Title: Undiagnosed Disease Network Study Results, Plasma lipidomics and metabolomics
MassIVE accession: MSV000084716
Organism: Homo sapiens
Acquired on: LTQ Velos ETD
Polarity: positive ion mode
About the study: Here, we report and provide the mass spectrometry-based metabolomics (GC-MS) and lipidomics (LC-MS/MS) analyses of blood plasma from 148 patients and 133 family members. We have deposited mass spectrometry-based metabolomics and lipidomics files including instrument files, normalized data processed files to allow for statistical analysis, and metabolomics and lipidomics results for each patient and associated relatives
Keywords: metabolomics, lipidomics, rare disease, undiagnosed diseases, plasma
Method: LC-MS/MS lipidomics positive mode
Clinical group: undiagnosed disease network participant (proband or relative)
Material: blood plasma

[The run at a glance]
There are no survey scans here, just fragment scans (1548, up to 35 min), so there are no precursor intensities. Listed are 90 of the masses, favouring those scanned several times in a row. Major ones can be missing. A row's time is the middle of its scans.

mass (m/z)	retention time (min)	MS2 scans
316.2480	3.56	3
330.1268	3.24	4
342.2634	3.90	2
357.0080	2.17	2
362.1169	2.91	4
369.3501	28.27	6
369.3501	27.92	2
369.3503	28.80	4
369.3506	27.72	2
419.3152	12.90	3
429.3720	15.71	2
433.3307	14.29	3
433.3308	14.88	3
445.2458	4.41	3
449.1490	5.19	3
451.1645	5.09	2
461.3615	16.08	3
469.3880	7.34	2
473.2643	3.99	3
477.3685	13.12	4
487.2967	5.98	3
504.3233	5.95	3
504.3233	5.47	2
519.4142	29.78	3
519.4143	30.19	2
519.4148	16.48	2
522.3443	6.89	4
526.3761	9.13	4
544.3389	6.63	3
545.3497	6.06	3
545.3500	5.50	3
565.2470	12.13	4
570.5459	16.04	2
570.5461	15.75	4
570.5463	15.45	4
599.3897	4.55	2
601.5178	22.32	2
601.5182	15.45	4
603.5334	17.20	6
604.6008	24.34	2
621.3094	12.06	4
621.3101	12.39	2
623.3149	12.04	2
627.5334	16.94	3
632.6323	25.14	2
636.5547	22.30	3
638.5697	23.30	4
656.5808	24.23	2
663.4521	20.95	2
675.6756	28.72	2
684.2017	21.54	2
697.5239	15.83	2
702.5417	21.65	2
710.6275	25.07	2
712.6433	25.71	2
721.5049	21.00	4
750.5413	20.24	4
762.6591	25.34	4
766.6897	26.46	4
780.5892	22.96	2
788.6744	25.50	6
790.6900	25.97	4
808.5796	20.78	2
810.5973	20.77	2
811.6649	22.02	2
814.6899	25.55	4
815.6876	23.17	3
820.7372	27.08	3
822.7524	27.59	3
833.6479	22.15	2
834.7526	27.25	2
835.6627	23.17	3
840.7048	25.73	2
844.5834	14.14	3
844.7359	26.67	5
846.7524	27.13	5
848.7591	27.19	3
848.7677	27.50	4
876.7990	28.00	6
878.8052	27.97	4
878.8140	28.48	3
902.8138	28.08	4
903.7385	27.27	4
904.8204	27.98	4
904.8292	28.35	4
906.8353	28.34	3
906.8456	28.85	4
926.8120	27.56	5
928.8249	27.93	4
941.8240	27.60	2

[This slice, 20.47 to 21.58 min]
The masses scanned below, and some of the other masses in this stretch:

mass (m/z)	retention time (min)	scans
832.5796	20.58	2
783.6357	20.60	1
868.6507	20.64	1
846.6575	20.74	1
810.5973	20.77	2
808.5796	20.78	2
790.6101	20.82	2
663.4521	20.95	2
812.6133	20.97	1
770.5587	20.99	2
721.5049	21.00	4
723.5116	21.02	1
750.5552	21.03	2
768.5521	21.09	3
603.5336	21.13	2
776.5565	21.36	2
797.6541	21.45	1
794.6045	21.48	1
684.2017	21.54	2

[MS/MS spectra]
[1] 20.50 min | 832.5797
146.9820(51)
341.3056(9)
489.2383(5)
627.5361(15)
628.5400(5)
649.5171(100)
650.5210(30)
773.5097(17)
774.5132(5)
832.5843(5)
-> The ion is C46H84NNaO8P+.
Peaks:
832.5843 = precursor
773.5097 = C43H75NaO8P+ (C3H9N lost)
627.5361 = C41H71O4+
489.2383 = C25H39NaO6P+
341.3056 = C21H41O3+
146.9820 = C2H5NaO4P+

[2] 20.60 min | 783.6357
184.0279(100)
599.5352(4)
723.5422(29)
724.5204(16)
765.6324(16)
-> Likely formula C45H87N2O6P ([M+H]+, ion C45H88N2O6P+). A better scan would help confirm this.
Peaks:
184.0279 = C8H9O3P+•

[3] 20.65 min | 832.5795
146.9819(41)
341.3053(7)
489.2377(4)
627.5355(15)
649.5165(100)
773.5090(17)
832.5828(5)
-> A weak lead: PC 38:4, C46H84NO8P, [M+Na]+.
Peaks:
832.5828 = precursor
773.5090 = C43H75NaO8P+ (C3H9N lost)
489.2377 = C25H39NaO6P+
341.3053 = C21H41O3+
146.9819 = C2H5NaO4P+

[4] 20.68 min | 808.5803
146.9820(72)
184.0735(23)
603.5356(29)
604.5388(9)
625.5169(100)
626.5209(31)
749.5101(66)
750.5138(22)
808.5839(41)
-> The ion is C44H84NNaO8P+.
Peaks:
808.5839 = precursor
749.5101 = C41H75NaO8P+ (C3H9N lost)
146.9820 = C2H5NaO4P+

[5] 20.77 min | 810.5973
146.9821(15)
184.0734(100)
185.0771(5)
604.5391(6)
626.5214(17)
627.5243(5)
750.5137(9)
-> Likely formula C46H84NO8P ([M+H]+, ion C46H85NO8P+). Likely class: Glycerophospholipids.
Peaks:
184.0734 = C5H15NO4P+

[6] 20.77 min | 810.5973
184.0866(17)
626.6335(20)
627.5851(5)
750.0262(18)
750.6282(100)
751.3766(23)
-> Best ion formula, uncertain: C46H85NO8P+.

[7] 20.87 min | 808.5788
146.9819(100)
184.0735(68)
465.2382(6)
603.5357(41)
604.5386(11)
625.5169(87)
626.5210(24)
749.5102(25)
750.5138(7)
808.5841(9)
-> A weak lead: PC 36:2, C44H84NO8P, [M+Na]+. A better scan would help confirm this.
Peaks:
808.5841 = precursor
749.5102 = C41H75NaO8P+ (C3H9N lost)
465.2382 = C23H39NaO6P+
146.9819 = C2H5NaO4P+

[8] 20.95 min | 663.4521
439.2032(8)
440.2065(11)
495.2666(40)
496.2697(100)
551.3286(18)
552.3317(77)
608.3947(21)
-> [M+H]+ of C42H63O4P, probably Tris(2,4-di-tert-butylphenyl)phosphate, CC(C)(C)c1ccc(OP(=O)(Oc2ccc(C(C)(C)C)cc2C(C)(C)C)Oc2ccc(C(C)(C)C)cc2C(C)(C)C)c(C(C)(C)C)c1.

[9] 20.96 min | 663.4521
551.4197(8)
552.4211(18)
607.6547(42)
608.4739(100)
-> The ion is C42H64O4P+. A better scan would help confirm this.

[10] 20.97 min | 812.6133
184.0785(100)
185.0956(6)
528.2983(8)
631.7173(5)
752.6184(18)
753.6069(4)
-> The ion is C46H87NO8P+. Much of the strong signal is not assigned to this ion.

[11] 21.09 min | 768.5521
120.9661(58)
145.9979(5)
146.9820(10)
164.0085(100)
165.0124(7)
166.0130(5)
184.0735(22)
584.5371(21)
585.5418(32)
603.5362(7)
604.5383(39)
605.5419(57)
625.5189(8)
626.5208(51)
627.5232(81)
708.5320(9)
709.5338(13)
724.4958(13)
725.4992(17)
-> Likely the lipid PE 36:1 (C41H80NO8P, [M+Na]+).
Peaks:
603.5362 = C39H71O4+
164.0085 = C2H8NNaO4P+
146.9820 = C2H5NaO4P+
145.9979 = C2H6NNaO3P+

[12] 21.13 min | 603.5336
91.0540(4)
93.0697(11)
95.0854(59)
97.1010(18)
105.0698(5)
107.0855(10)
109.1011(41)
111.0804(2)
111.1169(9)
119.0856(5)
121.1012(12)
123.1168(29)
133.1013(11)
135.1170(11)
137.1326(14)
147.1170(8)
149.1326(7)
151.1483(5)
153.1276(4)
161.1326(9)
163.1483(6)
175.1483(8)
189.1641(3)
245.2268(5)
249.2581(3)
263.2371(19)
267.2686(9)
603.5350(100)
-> Likely formula C39H72O5 ([M+H-H2O]+, ion C39H71O4+).
Peaks:
603.5350 = precursor
267.2686 = C18H35O+
263.2371 = C18H31O+
249.2581 = C18H33+
245.2268 = C18H29+
189.1641 = C14H21+
175.1483 = C13H19+
163.1483 = C12H19+
161.1326 = C12H17+
153.1276 = C10H17O+
151.1483 = C11H19+
149.1326 = C11H17+
147.1170 = C11H15+
137.1326 = C10H17+
135.1170 = C10H15+
133.1013 = C10H13+
123.1168 = C9H15+
121.1012 = C9H13+
119.0856 = C9H11+
111.1169 = C8H15+
111.0804 = C7H11O+
109.1011 = C8H13+
107.0855 = C8H11+
105.0698 = C8H9+
97.1010 = C7H13+
95.0854 = C7H11+
93.0697 = C7H9+
91.0540 = C7H7+

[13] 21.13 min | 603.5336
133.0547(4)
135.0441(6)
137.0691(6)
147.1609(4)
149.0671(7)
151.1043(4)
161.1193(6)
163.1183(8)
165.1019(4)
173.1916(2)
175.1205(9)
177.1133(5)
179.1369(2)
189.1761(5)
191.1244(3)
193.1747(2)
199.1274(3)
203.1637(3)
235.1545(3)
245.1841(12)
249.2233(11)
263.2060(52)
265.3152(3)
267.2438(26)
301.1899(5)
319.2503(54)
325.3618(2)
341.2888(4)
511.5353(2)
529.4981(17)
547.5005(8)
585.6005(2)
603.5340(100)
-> Best ion formula, uncertain: C39H71O4+. A better scan would help confirm this. Much of the strong signal is not assigned to this ion.

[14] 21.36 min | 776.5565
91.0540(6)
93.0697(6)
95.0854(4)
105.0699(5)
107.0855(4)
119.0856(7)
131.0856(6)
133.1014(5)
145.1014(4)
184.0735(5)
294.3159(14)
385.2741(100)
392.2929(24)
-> The ion is C45H79NO7P+.
Peaks:
385.2741 = C25H37O3+
294.3159 = C20H40N+
184.0735 = C5H15NO4P+
145.1014 = C11H13+
133.1014 = C10H13+
131.0856 = C10H11+
119.0856 = C9H11+
107.0855 = C8H11+
105.0699 = C8H9+
95.0854 = C7H11+
93.0697 = C7H9+
91.0540 = C7H7+

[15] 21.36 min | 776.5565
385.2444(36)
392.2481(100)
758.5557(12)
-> Best ion formula, uncertain: C45H79NO7P+. A better scan would help confirm this.

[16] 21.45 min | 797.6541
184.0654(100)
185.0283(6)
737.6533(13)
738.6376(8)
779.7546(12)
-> A weak lead: SM 41:3;O2, C46H89N2O6P, [M+H]+. A better scan would help confirm this.

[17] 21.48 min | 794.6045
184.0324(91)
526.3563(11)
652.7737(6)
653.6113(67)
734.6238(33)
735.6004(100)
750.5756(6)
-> Best ion formula, uncertain: C46H85NO7P+. A better scan would help confirm this.

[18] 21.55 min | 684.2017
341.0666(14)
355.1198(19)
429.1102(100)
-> Likely siloxane background ion. A better scan would help confirm this.

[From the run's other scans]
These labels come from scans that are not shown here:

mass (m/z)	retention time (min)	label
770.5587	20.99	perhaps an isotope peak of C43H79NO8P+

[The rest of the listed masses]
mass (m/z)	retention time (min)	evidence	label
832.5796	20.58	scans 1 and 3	tentatively PC 38:4, C46H84NO8P [M+Na]+
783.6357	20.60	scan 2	probably C45H87N2O6P [M+H]+
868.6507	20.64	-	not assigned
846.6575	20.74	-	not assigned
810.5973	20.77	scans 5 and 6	probably C46H84NO8P [M+H]+
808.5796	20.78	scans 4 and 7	tentatively PC 36:2, C44H84NO8P [M+Na]+
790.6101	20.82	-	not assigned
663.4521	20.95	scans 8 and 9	likely Tris(2,4-di-tert-butylphenyl)phosphate, C42H63O4P [M+H]+, usually a lab contaminant
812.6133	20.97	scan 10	probably C46H87NO8P+ (the spectrum may be mixed)
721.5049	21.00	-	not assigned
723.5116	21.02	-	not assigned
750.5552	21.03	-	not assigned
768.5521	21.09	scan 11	likely PE 36:1, C41H80NO8P [M+Na]+
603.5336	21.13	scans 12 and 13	probably C39H72O5 [M+H-H2O]+
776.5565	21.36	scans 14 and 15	C45H79NO7P+
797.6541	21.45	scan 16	tentatively SM 41:3;O2, C46H89N2O6P [M+H]+
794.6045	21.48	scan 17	tentatively C46H85NO7P+
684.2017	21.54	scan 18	probably a siloxane background ion